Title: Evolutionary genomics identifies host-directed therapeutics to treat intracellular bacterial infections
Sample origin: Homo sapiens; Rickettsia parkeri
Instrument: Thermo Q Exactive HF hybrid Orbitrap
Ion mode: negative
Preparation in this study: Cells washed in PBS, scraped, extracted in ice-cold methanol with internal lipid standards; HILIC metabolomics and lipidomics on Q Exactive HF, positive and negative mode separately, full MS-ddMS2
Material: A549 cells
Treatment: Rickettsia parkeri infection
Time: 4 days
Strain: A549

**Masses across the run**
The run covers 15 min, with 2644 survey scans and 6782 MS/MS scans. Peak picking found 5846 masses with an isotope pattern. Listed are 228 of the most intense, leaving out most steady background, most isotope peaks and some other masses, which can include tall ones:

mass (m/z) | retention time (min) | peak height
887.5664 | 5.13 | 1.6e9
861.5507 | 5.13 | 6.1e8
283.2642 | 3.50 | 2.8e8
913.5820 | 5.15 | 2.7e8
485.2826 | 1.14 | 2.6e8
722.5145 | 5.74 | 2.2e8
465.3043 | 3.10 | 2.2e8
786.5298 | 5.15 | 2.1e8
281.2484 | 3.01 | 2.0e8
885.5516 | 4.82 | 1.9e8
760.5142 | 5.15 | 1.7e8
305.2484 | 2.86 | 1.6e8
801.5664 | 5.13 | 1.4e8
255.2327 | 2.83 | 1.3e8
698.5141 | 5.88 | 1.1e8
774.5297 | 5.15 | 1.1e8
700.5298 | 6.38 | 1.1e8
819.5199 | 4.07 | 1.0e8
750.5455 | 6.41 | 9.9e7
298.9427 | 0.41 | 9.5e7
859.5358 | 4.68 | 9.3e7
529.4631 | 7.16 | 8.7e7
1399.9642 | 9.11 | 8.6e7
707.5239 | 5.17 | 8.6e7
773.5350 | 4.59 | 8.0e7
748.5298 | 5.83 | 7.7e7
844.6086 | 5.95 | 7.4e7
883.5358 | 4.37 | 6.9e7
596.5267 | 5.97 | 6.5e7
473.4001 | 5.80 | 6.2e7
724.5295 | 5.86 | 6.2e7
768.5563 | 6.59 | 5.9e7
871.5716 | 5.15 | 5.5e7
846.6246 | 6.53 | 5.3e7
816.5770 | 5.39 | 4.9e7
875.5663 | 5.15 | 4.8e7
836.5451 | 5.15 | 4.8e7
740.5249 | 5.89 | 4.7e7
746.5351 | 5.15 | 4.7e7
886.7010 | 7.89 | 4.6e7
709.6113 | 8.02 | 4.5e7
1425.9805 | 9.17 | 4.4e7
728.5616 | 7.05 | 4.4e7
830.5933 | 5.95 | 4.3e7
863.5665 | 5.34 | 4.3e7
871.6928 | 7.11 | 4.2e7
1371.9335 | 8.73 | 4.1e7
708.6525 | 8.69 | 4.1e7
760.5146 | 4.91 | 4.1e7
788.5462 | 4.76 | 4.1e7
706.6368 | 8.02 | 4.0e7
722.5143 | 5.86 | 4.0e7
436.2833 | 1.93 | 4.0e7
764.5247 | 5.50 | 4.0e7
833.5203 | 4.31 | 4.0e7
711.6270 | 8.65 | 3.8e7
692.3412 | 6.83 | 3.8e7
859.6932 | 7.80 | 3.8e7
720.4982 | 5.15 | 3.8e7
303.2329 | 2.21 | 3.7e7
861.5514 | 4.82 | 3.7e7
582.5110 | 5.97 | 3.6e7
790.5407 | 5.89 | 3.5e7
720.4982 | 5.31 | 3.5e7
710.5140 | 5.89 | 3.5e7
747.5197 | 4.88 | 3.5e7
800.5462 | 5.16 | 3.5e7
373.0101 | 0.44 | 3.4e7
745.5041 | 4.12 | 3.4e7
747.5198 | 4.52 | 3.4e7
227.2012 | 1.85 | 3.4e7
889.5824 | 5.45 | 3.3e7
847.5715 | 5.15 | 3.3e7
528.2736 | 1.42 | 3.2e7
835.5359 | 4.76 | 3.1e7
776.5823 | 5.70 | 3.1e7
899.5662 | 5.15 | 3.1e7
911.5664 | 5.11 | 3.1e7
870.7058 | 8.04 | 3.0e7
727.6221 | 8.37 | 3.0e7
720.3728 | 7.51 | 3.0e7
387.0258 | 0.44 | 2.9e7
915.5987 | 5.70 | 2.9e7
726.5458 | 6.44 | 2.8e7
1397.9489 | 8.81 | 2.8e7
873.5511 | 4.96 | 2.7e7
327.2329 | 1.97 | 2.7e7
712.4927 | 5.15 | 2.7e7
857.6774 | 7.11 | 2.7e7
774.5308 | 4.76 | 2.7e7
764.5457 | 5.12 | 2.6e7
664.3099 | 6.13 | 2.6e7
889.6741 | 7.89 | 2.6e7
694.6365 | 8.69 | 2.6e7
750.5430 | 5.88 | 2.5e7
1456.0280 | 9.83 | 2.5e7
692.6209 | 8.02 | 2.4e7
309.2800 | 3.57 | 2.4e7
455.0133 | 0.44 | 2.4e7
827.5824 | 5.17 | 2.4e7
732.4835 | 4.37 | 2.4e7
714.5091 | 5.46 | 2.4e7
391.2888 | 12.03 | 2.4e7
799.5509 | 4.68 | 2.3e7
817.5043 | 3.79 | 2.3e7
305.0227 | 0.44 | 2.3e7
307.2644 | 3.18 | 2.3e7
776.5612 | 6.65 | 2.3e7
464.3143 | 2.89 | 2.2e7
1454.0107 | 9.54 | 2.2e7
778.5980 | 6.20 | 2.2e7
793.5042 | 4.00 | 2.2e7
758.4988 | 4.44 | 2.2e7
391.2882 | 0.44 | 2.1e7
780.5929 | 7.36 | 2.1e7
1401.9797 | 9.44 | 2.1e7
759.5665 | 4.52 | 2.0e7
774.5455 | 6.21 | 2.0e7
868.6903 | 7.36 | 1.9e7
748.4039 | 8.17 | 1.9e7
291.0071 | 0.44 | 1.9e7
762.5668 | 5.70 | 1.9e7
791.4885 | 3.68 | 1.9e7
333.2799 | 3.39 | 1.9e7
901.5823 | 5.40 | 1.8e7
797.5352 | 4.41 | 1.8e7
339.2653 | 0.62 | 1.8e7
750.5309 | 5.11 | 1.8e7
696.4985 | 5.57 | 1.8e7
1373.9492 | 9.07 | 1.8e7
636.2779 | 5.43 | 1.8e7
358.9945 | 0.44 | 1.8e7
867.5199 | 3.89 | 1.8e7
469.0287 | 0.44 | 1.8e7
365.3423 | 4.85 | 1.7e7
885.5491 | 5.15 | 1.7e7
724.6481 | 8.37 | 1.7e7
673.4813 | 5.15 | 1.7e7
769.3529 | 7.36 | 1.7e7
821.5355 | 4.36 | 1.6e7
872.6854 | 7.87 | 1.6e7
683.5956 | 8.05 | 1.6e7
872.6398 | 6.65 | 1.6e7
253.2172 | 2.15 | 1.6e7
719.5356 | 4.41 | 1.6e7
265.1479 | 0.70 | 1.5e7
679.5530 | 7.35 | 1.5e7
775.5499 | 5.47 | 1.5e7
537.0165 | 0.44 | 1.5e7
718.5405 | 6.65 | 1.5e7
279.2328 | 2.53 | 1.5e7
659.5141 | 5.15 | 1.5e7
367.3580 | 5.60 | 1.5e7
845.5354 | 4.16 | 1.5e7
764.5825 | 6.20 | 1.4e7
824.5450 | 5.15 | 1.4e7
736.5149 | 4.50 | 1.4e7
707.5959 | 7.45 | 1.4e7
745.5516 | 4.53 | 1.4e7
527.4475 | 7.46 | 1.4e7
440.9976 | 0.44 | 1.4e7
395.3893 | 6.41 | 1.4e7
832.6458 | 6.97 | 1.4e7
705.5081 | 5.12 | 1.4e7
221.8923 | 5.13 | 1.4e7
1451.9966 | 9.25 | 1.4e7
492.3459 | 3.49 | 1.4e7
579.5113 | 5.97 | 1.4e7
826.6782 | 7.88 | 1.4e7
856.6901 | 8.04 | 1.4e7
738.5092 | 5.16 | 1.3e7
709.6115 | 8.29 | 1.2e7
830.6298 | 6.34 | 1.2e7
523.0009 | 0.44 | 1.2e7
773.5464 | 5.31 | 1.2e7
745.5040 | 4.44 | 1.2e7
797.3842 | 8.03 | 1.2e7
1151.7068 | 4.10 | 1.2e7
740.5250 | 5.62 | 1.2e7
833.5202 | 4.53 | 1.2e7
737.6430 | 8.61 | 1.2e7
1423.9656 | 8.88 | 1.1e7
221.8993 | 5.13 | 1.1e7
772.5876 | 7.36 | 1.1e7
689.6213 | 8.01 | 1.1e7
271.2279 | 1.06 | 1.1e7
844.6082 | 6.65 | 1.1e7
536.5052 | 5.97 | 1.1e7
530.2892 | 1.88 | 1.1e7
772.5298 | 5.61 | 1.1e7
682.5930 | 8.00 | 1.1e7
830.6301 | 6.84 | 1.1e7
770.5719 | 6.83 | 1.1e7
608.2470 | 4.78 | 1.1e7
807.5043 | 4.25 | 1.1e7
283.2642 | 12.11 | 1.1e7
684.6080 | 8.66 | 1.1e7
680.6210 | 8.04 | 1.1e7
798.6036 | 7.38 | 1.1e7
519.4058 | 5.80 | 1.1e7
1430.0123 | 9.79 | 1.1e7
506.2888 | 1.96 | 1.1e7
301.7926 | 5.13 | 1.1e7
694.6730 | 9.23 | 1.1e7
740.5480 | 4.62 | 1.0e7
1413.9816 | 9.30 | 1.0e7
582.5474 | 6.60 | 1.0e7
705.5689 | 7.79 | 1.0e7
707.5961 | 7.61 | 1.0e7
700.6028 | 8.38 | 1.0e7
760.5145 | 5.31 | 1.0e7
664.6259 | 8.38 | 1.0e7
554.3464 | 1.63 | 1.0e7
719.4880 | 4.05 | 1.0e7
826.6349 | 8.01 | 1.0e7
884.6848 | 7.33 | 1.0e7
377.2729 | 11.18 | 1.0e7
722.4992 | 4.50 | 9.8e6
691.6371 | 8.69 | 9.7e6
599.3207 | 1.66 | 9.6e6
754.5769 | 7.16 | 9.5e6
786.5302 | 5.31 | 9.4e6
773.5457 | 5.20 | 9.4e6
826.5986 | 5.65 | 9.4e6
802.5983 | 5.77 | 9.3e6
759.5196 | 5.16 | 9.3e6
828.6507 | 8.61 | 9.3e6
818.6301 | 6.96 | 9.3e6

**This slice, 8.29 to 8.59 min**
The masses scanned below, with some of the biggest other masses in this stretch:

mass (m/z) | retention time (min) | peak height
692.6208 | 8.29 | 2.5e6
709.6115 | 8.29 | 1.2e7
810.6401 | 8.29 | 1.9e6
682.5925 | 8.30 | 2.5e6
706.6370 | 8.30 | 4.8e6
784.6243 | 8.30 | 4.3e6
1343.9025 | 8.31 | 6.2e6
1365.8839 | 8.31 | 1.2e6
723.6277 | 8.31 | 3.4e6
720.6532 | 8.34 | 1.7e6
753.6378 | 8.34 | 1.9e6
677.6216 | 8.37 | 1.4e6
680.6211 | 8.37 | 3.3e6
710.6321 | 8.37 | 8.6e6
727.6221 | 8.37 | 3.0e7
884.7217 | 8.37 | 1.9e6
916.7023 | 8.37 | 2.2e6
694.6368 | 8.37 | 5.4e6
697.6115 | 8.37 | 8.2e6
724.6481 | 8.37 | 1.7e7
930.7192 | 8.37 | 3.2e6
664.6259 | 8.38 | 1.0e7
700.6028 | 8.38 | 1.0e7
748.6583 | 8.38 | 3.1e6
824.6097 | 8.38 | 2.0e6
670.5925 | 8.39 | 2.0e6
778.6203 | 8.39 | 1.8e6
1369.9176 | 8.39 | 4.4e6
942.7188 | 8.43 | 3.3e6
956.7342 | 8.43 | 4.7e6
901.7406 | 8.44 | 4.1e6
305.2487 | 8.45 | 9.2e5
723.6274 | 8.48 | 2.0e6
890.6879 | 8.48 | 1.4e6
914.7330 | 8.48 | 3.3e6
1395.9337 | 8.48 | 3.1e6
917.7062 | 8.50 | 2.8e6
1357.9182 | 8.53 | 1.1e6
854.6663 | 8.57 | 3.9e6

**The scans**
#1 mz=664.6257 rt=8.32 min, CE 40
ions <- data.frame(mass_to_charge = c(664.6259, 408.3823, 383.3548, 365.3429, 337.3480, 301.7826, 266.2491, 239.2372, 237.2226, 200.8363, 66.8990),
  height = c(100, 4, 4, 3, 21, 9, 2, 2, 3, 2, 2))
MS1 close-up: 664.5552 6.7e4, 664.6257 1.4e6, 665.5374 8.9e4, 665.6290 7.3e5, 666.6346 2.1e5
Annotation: C42H82NO4-; most likely C42H83NO4 as [M-H]-. No structure assigned. (p = 0.95).
Annotated peaks:
  237.2226 C16H29O-
  239.2372 C16H31O-
  266.2491 C17H32NO-
  337.3480 C23H45O-
  365.3429 C24H45O2-
  664.6259 precursor

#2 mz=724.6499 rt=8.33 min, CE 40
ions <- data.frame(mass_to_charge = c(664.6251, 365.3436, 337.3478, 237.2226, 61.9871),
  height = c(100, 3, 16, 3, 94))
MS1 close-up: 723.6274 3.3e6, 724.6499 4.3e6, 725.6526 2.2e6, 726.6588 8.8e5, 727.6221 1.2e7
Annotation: Comes out with scan 1, and the two masses fit one molecule, C42H83NO4, as [M-H]- there and [M+CH3COO]- here. That would make the ion C44H86NO6-.
Annotated peaks:
  337.3478 C23H45O-
  664.6251 C42H82NO4- loss of C2H4O2

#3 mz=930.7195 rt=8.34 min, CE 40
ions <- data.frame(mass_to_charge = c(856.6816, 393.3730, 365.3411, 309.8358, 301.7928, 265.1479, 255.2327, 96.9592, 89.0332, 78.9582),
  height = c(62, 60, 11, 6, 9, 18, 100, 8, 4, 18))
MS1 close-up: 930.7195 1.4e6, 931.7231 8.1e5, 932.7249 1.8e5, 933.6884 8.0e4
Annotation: Lipid: PC 16:0_26:1 (C50H98NO8P, [M+CH3COO]-). Double-bond positions are not determined.
Annotated peaks:
  78.9582 O3P-
  255.2327 C16H31O2-
  365.3411 C24H45O2-
  393.3730 C26H49O2-
  856.6816 C49H95NO8P- loss of C3H6O2

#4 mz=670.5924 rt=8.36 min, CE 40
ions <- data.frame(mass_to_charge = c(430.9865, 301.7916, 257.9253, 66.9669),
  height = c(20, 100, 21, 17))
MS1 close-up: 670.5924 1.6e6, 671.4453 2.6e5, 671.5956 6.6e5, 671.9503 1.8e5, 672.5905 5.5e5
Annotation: Reads as inorganic or metal-containing ion. (p = 0.65)

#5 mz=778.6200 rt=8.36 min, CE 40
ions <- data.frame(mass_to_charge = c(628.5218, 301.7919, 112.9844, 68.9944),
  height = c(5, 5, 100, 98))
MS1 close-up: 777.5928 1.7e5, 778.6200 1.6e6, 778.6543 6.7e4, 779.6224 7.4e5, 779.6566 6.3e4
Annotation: Elutes with scan 1, and the two masses fit one molecule, C42H83NO4, as [M-H]- there and [M+CF3COO]- here. The ion is then C44H83F3NO6-.

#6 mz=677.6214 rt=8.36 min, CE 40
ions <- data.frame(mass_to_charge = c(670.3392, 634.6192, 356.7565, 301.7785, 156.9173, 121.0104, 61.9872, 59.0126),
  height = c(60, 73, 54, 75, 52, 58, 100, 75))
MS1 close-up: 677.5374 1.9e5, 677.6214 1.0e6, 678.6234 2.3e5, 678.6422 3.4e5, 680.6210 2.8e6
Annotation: Reads as inorganic or metal-containing ion. (p = 0.80)

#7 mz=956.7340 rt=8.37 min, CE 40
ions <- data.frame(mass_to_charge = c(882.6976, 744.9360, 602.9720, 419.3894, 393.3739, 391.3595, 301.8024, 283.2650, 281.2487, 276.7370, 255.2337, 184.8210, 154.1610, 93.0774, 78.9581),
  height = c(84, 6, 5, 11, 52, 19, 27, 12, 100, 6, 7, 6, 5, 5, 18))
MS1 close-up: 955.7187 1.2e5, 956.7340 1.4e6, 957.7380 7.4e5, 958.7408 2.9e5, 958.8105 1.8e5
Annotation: Fragments are those of a phosphatidylcholine. Mass fits PC 18:1_26:1, C52H100NO8P, as [M+CH3COO]-.
Annotated peaks:
  78.9581 O3P-
  281.2487 C18H33O2-
  393.3739 C26H49O2-
  419.3894 C28H51O2-

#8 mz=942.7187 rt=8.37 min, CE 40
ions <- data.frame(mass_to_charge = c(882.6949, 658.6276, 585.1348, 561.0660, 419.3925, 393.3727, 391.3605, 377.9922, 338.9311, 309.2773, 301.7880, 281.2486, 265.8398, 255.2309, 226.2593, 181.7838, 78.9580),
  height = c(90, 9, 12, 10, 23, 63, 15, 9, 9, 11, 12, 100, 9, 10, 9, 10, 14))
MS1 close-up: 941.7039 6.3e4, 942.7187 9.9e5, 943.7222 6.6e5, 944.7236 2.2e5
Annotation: Comes out with scan 7, and the two masses fit one molecule, C52H100NO8P, as [M+CH3COO]- there and [M+HCOO]- here. PC 18:1_26:1, C52H100NO8P, [M+HCOO]-; phosphatidylcholine by its class-specific fragments.
Annotated peaks:
  78.9580 O3P-
  281.2486 C18H33O2-
  393.3727 C26H49O2-
  658.6276 C40H85NO3P-
  882.6949 C51H97NO8P- loss of C2H4O2

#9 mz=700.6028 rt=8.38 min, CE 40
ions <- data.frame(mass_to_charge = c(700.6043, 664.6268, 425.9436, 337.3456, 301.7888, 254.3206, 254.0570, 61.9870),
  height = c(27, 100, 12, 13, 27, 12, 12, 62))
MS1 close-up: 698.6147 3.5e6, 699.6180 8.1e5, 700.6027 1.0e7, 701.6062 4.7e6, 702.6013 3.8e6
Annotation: Elutes with scan 1, and the two masses fit one molecule, C42H83NO4, as [M-H]- there and [M+Cl]- here. The ion is then C42H83ClNO4-.

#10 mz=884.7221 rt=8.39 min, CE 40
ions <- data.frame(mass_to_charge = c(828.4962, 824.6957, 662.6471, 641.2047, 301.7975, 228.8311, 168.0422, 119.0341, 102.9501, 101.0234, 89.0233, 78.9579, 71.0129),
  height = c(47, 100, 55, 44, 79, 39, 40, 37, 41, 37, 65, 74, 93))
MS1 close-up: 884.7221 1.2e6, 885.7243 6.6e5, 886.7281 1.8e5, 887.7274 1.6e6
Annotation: [M+CH3COO]- of HexCer 43:1;O2, C49H95NO8.

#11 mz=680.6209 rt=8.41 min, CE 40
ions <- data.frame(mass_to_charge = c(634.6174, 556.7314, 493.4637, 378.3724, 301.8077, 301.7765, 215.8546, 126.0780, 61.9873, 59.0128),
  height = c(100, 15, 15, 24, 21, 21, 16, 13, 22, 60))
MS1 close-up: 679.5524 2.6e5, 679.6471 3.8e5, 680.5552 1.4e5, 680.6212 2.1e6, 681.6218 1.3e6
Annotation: Ion formula C42H82NO5-; adduct and structure open. This scan alone may not settle the call.

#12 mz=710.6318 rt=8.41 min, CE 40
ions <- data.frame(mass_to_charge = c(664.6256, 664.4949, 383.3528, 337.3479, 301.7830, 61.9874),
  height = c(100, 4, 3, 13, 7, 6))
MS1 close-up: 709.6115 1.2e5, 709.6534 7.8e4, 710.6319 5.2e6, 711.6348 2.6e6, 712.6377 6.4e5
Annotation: Comes out with scan 1, and the two masses fit one molecule, C42H83NO4, as [M-H]- there and [M+HCOO]- here. That would make the ion C43H84NO6-.
Annotated peaks:
  337.3479 C23H45O-
  664.6256 C42H82NO4- loss of CH2O2

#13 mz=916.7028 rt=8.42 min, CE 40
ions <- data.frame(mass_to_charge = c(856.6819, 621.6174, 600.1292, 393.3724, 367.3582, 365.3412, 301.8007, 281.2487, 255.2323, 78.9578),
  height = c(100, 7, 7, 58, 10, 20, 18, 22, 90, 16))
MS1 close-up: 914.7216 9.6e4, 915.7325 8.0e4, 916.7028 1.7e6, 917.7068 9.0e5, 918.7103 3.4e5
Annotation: Appears at about the same time as scan 3, and together they fit one molecule, C50H98NO8P, as [M+CH3COO]- there and [M+HCOO]- here. Level 3: PC 16:0_26:1 | C50H98NO8P | [M+HCOO]-. Double-bond positions are not determined.
Annotated peaks:
  255.2323 C16H31O2-
  281.2487 C18H33O2-
  365.3412 C24H45O2-
  367.3582 C24H47O2-
  393.3724 C26H49O2-
  621.6174 C41H81O3-

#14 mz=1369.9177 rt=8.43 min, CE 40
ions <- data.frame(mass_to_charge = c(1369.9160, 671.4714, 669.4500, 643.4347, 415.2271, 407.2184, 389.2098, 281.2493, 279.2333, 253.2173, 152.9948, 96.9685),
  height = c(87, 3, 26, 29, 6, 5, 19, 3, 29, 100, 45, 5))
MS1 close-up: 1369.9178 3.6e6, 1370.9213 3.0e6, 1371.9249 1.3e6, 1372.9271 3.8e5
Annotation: C75H135O17P2-; most likely C75H136O17P2 as [M-H]-. No structure assigned. (p = 0.72).
Annotated peaks:
  96.9685 H2O4P-
  152.9948 C3H6O5P-
  253.2173 C16H29O2-
  279.2333 C18H31O2-
  389.2098 C19H34O6P-
  415.2271 C28H31O3-
  1369.9160 precursor

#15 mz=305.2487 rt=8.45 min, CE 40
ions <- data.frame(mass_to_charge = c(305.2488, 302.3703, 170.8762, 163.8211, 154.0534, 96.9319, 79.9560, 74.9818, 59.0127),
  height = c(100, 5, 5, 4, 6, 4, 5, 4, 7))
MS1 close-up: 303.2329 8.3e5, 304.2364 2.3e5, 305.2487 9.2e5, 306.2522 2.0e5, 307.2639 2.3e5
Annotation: Ion formula probably C20H33O2-. Possibly formed in the source.

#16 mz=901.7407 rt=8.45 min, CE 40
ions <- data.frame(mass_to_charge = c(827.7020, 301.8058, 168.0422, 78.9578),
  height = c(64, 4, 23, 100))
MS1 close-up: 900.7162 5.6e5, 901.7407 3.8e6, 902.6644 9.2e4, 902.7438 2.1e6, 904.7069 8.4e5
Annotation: Ion formula C51H102N2O8P-; adduct and structure open.

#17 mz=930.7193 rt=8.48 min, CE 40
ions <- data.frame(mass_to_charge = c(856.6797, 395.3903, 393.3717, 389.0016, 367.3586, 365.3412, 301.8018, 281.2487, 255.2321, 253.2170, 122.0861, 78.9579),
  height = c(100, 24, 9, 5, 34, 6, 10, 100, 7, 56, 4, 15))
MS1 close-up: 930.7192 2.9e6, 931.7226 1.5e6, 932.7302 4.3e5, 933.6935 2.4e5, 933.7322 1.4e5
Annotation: [M+CH3COO]- of PC 42:1, C50H98NO8P (rule-based lipid annotation). Only the total of carbons and double bonds is known.
Annotated peaks:
  253.2170 C16H29O2-
  255.2321 C16H31O2-
  281.2487 C18H33O2-
  365.3412 C24H45O2-
  367.3586 C24H47O2-
  856.6797 C49H95NO8P- loss of C3H6O2

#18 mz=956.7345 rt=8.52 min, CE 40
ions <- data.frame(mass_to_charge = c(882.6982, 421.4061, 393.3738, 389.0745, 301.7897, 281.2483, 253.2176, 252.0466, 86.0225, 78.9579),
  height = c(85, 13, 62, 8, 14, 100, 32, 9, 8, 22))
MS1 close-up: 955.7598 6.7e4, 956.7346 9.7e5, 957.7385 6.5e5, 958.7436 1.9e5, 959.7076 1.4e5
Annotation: PC 18:1_26:1, C52H100NO8P, [M+CH3COO]-; phosphatidylcholine by its class-specific fragments.
Annotated peaks:
  253.2176 C16H29O2-
  281.2483 C18H33O2-
  393.3738 C26H49O2-

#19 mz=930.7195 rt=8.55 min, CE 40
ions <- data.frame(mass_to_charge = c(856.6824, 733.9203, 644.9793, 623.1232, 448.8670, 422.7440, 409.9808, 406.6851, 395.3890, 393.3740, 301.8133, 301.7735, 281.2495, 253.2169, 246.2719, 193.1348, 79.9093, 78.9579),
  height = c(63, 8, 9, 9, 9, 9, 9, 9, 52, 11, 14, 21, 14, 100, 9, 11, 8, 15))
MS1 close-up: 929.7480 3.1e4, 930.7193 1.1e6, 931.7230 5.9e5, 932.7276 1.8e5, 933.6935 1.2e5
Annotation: phosphatidylcholine; PC 16:1_26:0; C50H98NO8P; [M+CH3COO]-. Chain lengths come from the fragments; sn-positions and double-bond positions are open.
Annotated peaks:
  253.2169 C16H29O2-
  393.3740 C26H49O2-
  395.3890 C26H51O2-

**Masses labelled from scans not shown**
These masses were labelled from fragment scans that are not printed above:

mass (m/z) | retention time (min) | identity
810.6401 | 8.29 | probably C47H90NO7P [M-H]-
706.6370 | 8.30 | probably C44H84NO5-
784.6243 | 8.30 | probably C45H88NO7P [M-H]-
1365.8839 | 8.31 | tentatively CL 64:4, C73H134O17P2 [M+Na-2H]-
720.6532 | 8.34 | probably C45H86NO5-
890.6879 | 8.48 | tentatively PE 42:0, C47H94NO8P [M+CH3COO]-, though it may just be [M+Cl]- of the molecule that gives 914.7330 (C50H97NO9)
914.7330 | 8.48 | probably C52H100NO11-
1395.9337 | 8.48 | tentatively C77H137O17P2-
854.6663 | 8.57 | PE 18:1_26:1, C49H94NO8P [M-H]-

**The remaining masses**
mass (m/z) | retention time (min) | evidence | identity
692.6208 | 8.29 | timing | probably [M+HCOO]- of the molecule that gives 706.6370 (C42H81NO3)
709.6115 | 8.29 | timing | probably [M+NO3]- of the molecule that gives 706.6370 (C42H81NO3)
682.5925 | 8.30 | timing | probably [M+Cl]- of the molecule that gives 706.6370 (C42H81NO3)
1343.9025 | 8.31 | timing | probably [M-H]- of the molecule that gives 1365.8839 (tentatively CL 64:4)
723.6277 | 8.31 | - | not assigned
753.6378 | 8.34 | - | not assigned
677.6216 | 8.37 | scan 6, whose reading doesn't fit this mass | not assigned
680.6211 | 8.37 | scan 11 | probably C42H82NO5-, which with 694.6368, 670.5925 and 697.6115 fits [M+HCOO]- of C41H81NO3
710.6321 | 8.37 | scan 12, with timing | probably [M+HCOO]- of the molecule that gives 664.6259 (C42H83NO4)
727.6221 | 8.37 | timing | probably [M+NO3]- of the molecule that gives 664.6259 (C42H83NO4)
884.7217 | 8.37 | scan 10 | likely HexCer 43:1;O2, C49H95NO8 [M+CH3COO]-
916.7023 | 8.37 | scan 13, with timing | probably [M+HCOO]- of the molecule that gives 930.7192 (PC 16:0_26:1)
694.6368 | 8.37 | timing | probably [M+CH3COO]- of the molecule that gives 680.6211 (C41H81NO3)
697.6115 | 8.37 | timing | probably [M+NO3]- of the molecule that gives 680.6211 (C41H81NO3)
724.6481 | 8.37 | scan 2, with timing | probably [M+CH3COO]- of the molecule that gives 664.6259 (C42H83NO4)
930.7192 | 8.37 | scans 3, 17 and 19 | PC 16:0_26:1, C50H98NO8P [M+CH3COO]-
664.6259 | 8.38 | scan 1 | probably C42H83NO4 [M-H]-
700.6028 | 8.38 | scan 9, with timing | probably [M+Cl]- of the molecule that gives 664.6259 (C42H83NO4)
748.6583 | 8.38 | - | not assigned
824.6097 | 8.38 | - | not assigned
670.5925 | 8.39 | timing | probably [M+Cl]- of the molecule that gives 680.6211 (C41H81NO3)
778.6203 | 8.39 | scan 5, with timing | probably [M+CF3COO]- of the molecule that gives 664.6259 (C42H83NO4)
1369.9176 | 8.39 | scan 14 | probably C75H136O17P2 [M-H]-
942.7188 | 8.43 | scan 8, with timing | probably [M+HCOO]- of the molecule that gives 956.7342 (PC 18:1_26:1)
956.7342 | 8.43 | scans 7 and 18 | PC 18:1_26:1, C52H100NO8P [M+CH3COO]-
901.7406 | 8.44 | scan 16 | probably C51H102N2O8P-
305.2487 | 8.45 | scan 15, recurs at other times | tentatively C20H33O2- (perhaps background, or a peak's tail)
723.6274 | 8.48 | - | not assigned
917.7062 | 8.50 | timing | probably [M+NO3]- of the molecule that gives 914.7330 (C50H97NO9)
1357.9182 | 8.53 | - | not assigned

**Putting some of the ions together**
- At 8.30 min, 4 masses probably come from one molecule, C42H81NO3: 706.6370 [M+CH3COO]-, 692.6208 [M+HCOO]-, 682.5925 [M+Cl]- and 709.6115 [M+NO3]-.
- At 8.31 min, 2 masses probably come from one molecule, tentatively CL 64:4 (C73H134O17P2): 1365.8839 [M+Na-2H]- and 1343.9025 [M-H]-.
- At 8.37 min, 4 masses probably come from one molecule, C41H81NO3: 680.6211 [M+HCOO]-, 694.6368 [M+CH3COO]-, 670.5925 [M+Cl]- and 697.6115 [M+NO3]-.
- At 8.37 min, 2 masses probably come from one molecule, PC 16:0_26:1 (C50H98NO8P): 930.7192 [M+CH3COO]- and 916.7023 [M+HCOO]-.
- At 8.38 min, 6 masses probably come from one molecule, C42H83NO4: 664.6259 [M-H]-, 710.6321 [M+HCOO]-, 724.6481 [M+CH3COO]-, 700.6028 [M+Cl]-, 727.6221 [M+NO3]- and 778.6203 [M+CF3COO]-.
- At 8.43 min, 2 masses probably come from one molecule, PC 18:1_26:1 (C52H100NO8P): 956.7342 [M+CH3COO]- and 942.7188 [M+HCOO]-.
- At 8.48 min, 2 masses probably come from one molecule, C50H97NO9: 914.7330 [M+CH3COO]- and 917.7062 [M+NO3]-.